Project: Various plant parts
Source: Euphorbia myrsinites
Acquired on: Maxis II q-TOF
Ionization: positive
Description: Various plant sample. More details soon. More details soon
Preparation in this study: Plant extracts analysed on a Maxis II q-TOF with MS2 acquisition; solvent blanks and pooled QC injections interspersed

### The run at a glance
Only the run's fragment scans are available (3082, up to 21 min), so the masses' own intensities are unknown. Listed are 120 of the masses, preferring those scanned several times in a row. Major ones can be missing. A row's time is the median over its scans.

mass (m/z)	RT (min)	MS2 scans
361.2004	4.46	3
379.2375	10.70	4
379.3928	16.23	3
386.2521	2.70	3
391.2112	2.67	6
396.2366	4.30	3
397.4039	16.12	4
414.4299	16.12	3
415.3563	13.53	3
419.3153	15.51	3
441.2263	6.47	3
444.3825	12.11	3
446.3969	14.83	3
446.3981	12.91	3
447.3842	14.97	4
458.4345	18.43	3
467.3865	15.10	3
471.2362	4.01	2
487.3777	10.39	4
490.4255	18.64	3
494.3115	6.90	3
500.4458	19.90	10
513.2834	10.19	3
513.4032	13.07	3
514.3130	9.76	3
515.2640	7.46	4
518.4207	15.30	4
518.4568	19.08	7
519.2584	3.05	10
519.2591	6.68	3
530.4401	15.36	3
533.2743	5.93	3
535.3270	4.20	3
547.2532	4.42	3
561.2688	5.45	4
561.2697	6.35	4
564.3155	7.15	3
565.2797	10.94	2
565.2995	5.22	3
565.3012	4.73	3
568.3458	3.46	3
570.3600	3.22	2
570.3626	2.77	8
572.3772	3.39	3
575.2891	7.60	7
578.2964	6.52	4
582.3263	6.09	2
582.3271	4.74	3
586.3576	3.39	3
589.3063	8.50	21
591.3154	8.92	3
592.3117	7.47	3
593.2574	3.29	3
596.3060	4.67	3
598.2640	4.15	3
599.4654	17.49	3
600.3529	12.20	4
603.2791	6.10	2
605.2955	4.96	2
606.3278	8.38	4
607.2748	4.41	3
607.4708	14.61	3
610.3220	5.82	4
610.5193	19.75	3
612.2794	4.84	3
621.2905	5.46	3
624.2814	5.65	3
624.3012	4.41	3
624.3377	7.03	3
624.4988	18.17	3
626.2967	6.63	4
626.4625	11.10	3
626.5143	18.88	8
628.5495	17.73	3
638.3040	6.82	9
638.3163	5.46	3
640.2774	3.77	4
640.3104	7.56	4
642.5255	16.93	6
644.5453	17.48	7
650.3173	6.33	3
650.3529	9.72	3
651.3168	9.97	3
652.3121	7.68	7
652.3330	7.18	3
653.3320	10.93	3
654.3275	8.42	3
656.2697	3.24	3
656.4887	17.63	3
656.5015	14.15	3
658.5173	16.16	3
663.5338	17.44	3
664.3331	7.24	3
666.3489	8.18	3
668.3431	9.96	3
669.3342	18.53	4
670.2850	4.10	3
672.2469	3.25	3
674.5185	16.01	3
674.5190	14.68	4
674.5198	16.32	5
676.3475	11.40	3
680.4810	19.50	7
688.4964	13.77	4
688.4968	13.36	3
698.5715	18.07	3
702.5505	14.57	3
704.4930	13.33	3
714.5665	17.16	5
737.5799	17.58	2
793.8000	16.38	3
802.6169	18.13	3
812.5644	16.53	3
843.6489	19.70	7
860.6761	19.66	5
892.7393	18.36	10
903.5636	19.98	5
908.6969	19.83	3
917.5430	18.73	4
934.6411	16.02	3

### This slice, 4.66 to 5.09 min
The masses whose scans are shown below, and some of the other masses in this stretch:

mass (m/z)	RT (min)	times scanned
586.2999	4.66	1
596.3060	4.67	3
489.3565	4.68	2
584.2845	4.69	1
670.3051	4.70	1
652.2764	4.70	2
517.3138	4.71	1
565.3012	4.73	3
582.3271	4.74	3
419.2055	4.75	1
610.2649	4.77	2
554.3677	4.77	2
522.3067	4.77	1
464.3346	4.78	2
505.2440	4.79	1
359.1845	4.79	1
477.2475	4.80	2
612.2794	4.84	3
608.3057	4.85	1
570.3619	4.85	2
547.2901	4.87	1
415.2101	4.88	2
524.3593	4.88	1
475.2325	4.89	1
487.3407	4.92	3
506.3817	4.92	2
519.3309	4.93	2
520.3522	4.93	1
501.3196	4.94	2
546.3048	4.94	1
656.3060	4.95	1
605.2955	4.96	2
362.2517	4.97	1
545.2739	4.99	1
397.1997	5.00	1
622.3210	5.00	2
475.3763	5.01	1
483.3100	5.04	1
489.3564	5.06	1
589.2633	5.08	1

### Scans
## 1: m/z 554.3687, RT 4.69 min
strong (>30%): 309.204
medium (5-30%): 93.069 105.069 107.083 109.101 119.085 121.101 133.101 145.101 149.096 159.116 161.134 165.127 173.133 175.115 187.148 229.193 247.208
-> Tentative composition C30H52NO8+. Confidence 0.84.
Peak assignments: 93.069 = C7H9+ | 105.069 = C8H9+ | 109.101 = C8H13+ | 119.085 = C9H11+ | 145.101 = C11H13+ | 149.096 = C10H13O+ | 159.116 = C12H15+ | 165.127 = C11H17O+ | 187.148 = C14H19+ | 229.193 = C17H25+ | 309.204 = C18H29O4+

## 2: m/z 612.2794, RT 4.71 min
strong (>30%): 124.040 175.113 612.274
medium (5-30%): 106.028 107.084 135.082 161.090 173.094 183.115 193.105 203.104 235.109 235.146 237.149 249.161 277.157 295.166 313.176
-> Tentative composition C33H42NO10+. This scan alone may not settle the call.

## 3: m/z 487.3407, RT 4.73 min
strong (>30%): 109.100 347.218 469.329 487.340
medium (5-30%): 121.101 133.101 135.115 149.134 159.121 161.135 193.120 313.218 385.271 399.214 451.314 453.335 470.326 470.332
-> Ion formula C30H47O5+; adduct and structure open. This scan alone may not settle the call.

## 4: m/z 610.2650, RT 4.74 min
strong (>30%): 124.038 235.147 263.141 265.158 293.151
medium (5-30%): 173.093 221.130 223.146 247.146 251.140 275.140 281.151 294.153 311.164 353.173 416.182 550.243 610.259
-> Losses from the precursor: C2H4O2 to 550.243.

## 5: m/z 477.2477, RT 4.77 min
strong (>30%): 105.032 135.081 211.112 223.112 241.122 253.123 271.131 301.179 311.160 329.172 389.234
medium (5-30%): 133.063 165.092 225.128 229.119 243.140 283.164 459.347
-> Tentative composition C26H37O8+. This scan alone may not settle the call.

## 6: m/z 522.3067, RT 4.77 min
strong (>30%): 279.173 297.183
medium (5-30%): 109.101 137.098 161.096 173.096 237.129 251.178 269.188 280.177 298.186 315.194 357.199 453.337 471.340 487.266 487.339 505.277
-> Likely formula C28H40O8 ([M+NH4]+, ion C28H44NO8+). Confidence 0.95. Class: Prenol lipids.
Peak assignments: 109.101 = C8H13+ | 161.096 = C11H13O+ | 173.096 = C12H13O+ | 251.178 = C19H23+ | 269.188 = C19H25O+ | 279.173 = C20H23O+ | 297.183 = C20H25O2+ | 315.194 = C20H27O3+ | 487.266 = C28H39O7+ (loss of H2O + NH3) | 505.277 = C28H41O8+ (loss of NH3)

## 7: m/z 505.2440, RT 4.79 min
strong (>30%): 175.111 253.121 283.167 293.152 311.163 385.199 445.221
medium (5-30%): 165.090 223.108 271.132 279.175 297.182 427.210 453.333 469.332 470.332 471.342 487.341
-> Losses from the precursor: C2H4O2 to 445.221. Candidate ion formulas, none certain: C28H33N4O5+ 0.14.

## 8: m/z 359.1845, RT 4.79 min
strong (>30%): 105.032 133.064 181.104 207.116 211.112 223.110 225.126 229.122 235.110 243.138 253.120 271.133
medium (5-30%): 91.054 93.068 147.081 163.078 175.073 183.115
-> Ion formula C21H27O5+; adduct and structure open. Confidence 0.98.
Peak assignments: 91.054 = C7H7+ | 105.032 = C7H5O+ | 133.064 = C9H9O+ | 207.116 = C16H15+ (loss of C5H12O5) | 223.110 = C16H15O+ (loss of C5H12O4) | 225.126 = C16H17O+ (loss of C5H10O4) | 229.122 = C15H17O2+ (loss of C6H10O3) | 243.138 = C16H19O2+ (loss of C5H8O3) | 253.120 = C17H17O2+ (loss of C4H10O3)

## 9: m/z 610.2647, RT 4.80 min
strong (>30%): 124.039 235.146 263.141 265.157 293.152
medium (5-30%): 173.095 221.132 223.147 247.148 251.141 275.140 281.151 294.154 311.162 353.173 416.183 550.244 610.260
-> Losses from the precursor: C2H4O2 to 550.244. Candidate ion formulas, none certain: C33H40NO10+ 0.31.

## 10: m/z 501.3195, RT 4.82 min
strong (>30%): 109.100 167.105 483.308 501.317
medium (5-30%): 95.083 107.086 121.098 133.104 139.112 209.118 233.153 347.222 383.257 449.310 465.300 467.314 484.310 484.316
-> Ion formula C30H45O6+; adduct and structure open. Confidence 0.95.
Peak assignments: 107.086 = C8H11+ | 109.100 = C8H13+ | 139.112 = C9H15O+ | 167.105 = C10H15O2+ | 233.153 = C15H21O2+ | 347.222 = C21H31O4+ (loss of C9H14O2) | 383.257 = C25H35O3+ (loss of C5H10O3) | 465.300 = C30H41O4+ (loss of 2 H2O) | 483.308 = C30H43O5+ (loss of H2O) | 484.316 = C30H44O5+• | 501.317 = C30H45O6+ precursor

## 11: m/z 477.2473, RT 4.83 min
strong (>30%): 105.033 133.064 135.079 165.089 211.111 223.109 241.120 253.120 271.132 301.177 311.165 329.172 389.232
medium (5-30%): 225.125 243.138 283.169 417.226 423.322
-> Likely formula C26H36O8 ([M+H]+, ion C26H37O8+). This scan alone may not settle the call. Confidence 0.79.
Peak assignments: 105.033 = C7H5O+ | 133.064 = C9H9O+ | 135.079 = C9H11O+ | 211.111 = C15H15O+ | 225.125 = C16H17O+ | 241.120 = C16H17O2+ | 243.138 = C16H19O2+ | 253.120 = C17H17O2+ | 271.132 = C17H19O3+ | 283.169 = C19H23O2+ (loss of C7H14O6) | 301.177 = C19H25O3+ (loss of C7H12O5) | 329.172 = C20H25O4+ (loss of C6H12O4) | 389.232 = C23H33O5+ (loss of C3H4O3) | 417.226 = C24H33O6+ (loss of C2H4O2)

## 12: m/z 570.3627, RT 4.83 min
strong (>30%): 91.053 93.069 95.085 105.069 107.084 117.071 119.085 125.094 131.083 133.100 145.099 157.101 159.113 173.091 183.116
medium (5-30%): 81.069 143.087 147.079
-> Likely formula C30H48O9 ([M+NH4]+, ion C30H52NO9+). Confidence 0.91.
Peak assignments: 81.069 = C6H9+ | 91.053 = C7H7+ | 93.069 = C7H9+ | 95.085 = C7H11+ | 105.069 = C8H9+ | 107.084 = C8H11+ | 119.085 = C9H11+ | 147.079 = C10H11O+ | 157.101 = C12H13+ | 183.116 = C14H15+

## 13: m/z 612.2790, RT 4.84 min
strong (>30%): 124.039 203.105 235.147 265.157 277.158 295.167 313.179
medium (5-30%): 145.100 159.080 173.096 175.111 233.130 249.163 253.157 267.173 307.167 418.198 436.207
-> Likely formula C33H41NO10 ([M+H]+, ion C33H42NO10+). Confidence 0.79. Class: Carboxylic acids and derivatives.
Peak assignments: 124.039 = C6H6NO2+ | 145.100 = C11H13+ | 159.080 = C11H11O+ | 173.096 = C12H13O+ | 175.111 = C12H15O+ | 203.105 = C13H15O2+ | 235.147 = C18H19+ | 249.163 = C19H21+ | 253.157 = C18H21O+ | 265.157 = C19H21O+ | 267.173 = C19H23O+ | 277.158 = C20H21O+ | 295.167 = C20H23O2+ | 307.167 = C21H23O2+ | 313.179 = C20H25O3+ | 418.198 = C26H28NO4+ (loss of C7H14O6)

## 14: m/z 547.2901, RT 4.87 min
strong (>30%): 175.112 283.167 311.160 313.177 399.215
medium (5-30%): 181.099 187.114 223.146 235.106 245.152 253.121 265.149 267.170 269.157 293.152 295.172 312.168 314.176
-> Tentative composition C30H43O9+. This ion alone may not settle the call. Confidence 0.74.
Peak assignments: 175.112 = C12H15O+ | 181.099 = C14H13+ | 223.146 = C17H19+ | 245.152 = C16H21O2+ | 253.121 = C17H17O2+ | 269.157 = C11H25O7+ | 283.167 = C19H23O2+ | 293.152 = C20H21O2+ | 313.177 = C20H25O3+ | 399.215 = C24H31O5+ (loss of C6H12O4)

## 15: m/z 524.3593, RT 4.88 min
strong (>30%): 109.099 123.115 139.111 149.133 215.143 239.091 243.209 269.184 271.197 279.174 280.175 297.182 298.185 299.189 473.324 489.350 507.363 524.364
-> Low-mass fragments fit 123.115 C9H15+.

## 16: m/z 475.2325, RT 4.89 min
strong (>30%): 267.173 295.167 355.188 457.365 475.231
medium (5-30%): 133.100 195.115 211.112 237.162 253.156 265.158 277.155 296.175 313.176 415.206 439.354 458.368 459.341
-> Ion formula C26H35O8+; adduct and structure open. Confidence 0.95. Class: Prenol lipids.
Peak assignments: 195.115 = C15H15+ | 211.112 = C15H15O+ | 237.162 = C18H21+ | 253.156 = C18H21O+ | 265.158 = C19H21O+ | 267.173 = C19H23O+ | 295.167 = C20H23O2+ (loss of C6H12O6) | 296.175 = C20H24O2+• | 355.188 = C22H27O4+ (loss of C4H8O4) | 475.231 = C26H35O8+ precursor

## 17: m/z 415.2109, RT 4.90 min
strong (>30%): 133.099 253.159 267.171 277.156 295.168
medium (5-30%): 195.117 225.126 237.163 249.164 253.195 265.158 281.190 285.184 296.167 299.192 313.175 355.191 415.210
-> Tentative composition C24H31O6+. Possibly formed in the source. Confidence 0.58.
Peak assignments: 195.117 = C15H15+ | 225.126 = C16H17O+ (loss of C8H14O5) | 237.163 = C18H21+ (loss of C6H10O6) | 249.164 = C19H21+ (loss of C5H10O6) | 253.159 = C18H21O+ (loss of C6H10O5) | 253.195 = C19H25+ (loss of C5H6O6) | 265.158 = C19H21O+ (loss of C5H10O5) | 277.156 = C20H21O+ (loss of C4H10O5) | 281.190 = C20H25O+ (loss of C4H6O5) | 285.184 = C19H25O2+ (loss of C5H6O4) | 295.168 = C20H23O2+ (loss of C4H8O4) | 355.191 = C22H27O4+ (loss of C2H4O2) | 415.210 = C24H31O6+ precursor

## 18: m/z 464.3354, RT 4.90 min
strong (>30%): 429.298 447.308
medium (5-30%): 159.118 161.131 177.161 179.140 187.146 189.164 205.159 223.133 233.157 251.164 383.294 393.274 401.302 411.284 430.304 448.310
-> Likely formula C27H42O5 ([M+NH4]+, ion C27H46NO5+). Confidence 0.97.
Peak assignments: 205.159 = C14H21O+ | 223.133 = C13H19O3+ | 251.164 = C15H23O3+ | 383.294 = C26H39O2+ | 401.302 = C26H41O3+ (loss of CH5NO2) | 429.298 = C27H41O4+ (loss of H2O + NH3) | 447.308 = C27H43O5+ (loss of NH3)

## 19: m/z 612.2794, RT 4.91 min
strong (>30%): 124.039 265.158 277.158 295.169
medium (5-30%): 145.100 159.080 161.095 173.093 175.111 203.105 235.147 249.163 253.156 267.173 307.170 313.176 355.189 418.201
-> Likely formula C33H41NO10 ([M+H]+, ion C33H42NO10+). Confidence 0.80. Class: Carboxylic acids and derivatives.
Peak assignments: 124.039 = C6H6NO2+ | 145.100 = C11H13+ | 159.080 = C11H11O+ | 161.095 = C11H13O+ | 175.111 = C12H15O+ | 203.105 = C13H15O2+ | 235.147 = C18H19+ | 249.163 = C19H21+ | 253.156 = C18H21O+ | 265.158 = C19H21O+ | 267.173 = C19H23O+ | 277.158 = C20H21O+ | 295.169 = C20H23O2+ | 355.189 = C22H27O4+ | 418.201 = C26H28NO4+ (loss of C7H14O6)

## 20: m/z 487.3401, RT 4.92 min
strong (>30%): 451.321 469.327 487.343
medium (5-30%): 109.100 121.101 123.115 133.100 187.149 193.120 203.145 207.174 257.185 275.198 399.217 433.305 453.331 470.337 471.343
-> Ion formula C30H47O5+; adduct and structure open. Confidence 0.97.
Peak assignments: 109.100 = C8H13+ | 123.115 = C9H15+ | 207.174 = C14H23O+ | 275.198 = C18H27O2+ | 469.327 = C30H45O4+ (loss of H2O) | 470.337 = C30H46O4+• | 487.343 = C30H47O5+ precursor

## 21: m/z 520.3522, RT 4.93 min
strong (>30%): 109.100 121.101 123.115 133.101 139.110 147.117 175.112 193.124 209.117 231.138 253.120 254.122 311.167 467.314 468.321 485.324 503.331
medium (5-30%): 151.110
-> Low-mass fragments fit 147.117 C11H15+, 109.100 C8H13+.

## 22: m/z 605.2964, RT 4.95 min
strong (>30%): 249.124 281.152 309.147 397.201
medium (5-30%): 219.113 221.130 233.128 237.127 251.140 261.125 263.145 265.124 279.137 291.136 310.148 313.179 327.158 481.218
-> Likely formula C32H44O11 ([M+H]+, ion C32H45O11+). Confidence 0.81.
Peak assignments: 221.130 = C17H17+ | 237.127 = C17H17O+ | 261.125 = C19H17O+ | 279.137 = C19H19O2+ | 281.152 = C19H21O2+ | 291.136 = C20H19O2+ | 309.147 = C20H21O3+ | 313.179 = C20H25O3+ | 327.158 = C20H23O4+ | 397.201 = C24H29O5+

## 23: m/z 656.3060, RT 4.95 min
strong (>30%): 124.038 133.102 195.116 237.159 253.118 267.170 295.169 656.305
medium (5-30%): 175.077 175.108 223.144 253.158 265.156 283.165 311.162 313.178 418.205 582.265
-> Unassigned.

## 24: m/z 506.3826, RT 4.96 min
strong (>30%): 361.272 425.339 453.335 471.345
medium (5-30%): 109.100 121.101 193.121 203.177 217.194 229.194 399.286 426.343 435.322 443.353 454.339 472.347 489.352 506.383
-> Likely formula C30H48O5 ([M+NH4]+, ion C30H52NO5+). Confidence 0.80.
Peak assignments: 109.100 = C8H13+ | 193.121 = C12H17O2+ | 217.194 = C16H25+ | 229.194 = C17H25+ | 361.272 = C23H37O3+ (loss of C7H15NO2) | 425.339 = C29H45O2+ | 435.322 = C30H43O2+ | 453.335 = C30H45O3+ (loss of 2 H2O + NH3) | 471.345 = C30H47O4+ (loss of H2O + NH3) | 489.352 = C30H49O5+ (loss of NH3) | 506.383 = C30H52NO5+ precursor

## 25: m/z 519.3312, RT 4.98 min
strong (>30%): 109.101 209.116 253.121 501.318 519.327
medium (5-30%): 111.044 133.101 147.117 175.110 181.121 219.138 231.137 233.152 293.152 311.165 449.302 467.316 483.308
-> Tentative composition C30H47O7+. Confidence 0.85.
Ranked candidates for C30H46O7 [M+H]+: Cucurbitacin F, CC(C)(O)C=CC(=O)C(C)(O)C1C(O)CC2(C)C3CC=C4C(CC(O)C(O)C4(C)C)C3(C)C(=O)CC12C, p=0.31 | Cucurbitacin R, CC(C)(O)CCC(=O)C(C)(O)C1C(O)CC2(C)C3CC=C4C(CC(O)C(=O)C4(C)C)C3(C)C(=O)CC12C, p=0.08 | something else, p=0.61
Peak assignments: 109.101 = C8H13+ | 111.044 = C6H7O2+ | 147.117 = C11H15+ | 175.110 = C12H15O+ | 181.121 = C11H17O2+ | 209.116 = C12H17O3+ | 219.138 = C14H19O2+ | 231.137 = C15H19O2+ | 233.152 = C15H21O2+ | 253.121 = C17H17O2+ | 483.308 = C30H43O5+ (loss of 2 H2O) | 501.318 = C30H45O6+ (loss of H2O) | 519.327 = C30H47O7+ precursor

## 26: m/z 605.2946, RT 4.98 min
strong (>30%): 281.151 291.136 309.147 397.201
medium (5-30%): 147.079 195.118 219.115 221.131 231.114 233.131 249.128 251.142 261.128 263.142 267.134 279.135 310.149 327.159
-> Likely formula C32H44O11 ([M+H]+, ion C32H45O11+). Confidence 0.82.
Peak assignments: 147.079 = C10H11O+ | 219.115 = C17H15+ | 221.131 = C17H17+ | 233.131 = C18H17+ | 249.128 = C18H17O+ | 251.142 = C18H19O+ | 261.128 = C19H17O+ | 263.142 = C19H19O+ | 279.135 = C19H19O2+ | 281.151 = C19H21O2+ | 291.136 = C20H19O2+ | 309.147 = C20H21O3+ | 327.159 = C20H23O4+ | 397.201 = C24H29O5+

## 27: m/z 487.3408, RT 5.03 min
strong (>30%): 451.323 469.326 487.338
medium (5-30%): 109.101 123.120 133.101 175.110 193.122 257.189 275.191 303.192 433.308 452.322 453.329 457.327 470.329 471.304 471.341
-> Ion formula C30H47O5+; adduct and structure open.

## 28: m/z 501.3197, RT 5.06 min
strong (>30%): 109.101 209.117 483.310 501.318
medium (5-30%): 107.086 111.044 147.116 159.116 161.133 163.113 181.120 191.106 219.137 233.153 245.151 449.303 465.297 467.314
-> Ion formula C30H45O6+; adduct and structure open. Confidence 0.99.
Peak assignments: 107.086 = C8H11+ | 109.101 = C8H13+ | 111.044 = C6H7O2+ | 147.116 = C11H15+ | 159.116 = C12H15+ | 191.106 = C12H15O2+ | 209.117 = C12H17O3+ | 219.137 = C14H19O2+ | 233.153 = C15H21O2+ | 245.151 = C16H21O2+ | 465.297 = C30H41O4+ (loss of 2 H2O) | 483.310 = C30H43O5+ (loss of H2O) | 501.318 = C30H45O6+ precursor

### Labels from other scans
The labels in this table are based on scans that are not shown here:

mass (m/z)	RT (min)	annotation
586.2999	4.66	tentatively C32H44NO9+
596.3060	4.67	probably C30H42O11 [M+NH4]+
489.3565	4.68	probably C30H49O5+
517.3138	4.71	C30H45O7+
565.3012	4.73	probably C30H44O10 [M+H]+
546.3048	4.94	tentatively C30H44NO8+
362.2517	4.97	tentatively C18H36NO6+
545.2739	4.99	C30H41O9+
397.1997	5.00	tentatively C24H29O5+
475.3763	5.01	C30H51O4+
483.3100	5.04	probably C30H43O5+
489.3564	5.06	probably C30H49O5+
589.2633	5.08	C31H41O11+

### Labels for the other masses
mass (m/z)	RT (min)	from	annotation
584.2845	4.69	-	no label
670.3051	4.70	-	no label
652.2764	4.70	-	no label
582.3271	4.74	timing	probably [M+NH4]+ of the molecule that gives 565.3012 (C30H44O10)
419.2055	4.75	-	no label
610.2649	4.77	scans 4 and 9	no label
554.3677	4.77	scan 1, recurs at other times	tentatively C30H52NO8+ (perhaps background, or a peak's tail)
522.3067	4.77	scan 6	probably C28H40O8 [M+NH4]+
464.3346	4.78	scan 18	probably C27H42O5 [M+NH4]+
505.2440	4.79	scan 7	no label
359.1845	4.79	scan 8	C21H27O5+
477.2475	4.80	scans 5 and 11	probably C26H36O8 [M+H]+
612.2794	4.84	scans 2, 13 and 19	probably C33H41NO10 [M+H]+
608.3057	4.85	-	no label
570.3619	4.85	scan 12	probably C30H48O9 [M+NH4]+
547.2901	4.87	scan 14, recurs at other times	tentatively C30H43O9+ (perhaps background, or a peak's tail)
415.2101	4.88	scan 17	tentatively C24H31O6+
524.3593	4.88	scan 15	no label
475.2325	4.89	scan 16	C26H35O8+
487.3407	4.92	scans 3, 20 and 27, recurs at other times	probably C30H47O5+ (perhaps background, or a peak's tail)
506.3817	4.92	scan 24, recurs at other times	probably C30H48O5 [M+NH4]+ (perhaps background, or a peak's tail)
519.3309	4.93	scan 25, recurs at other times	tentatively C30H47O7+ (perhaps background, or a peak's tail)
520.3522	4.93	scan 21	no label
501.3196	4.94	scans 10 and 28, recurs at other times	C30H45O6+ (perhaps background, or a peak's tail)
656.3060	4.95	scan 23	no label
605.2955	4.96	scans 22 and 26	probably C32H44O11 [M+H]+
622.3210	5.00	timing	probably [M+NH4]+ of the molecule that gives 605.2955 (C32H44O11)

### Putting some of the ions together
- At 4.73 min, 2 masses probably come from one molecule, C30H44O10: 565.3012 [M+H]+ and 582.3271 [M+NH4]+.
- At 4.96 min, 2 masses probably come from one molecule, C32H44O11: 605.2955 [M+H]+ and 622.3210 [M+NH4]+.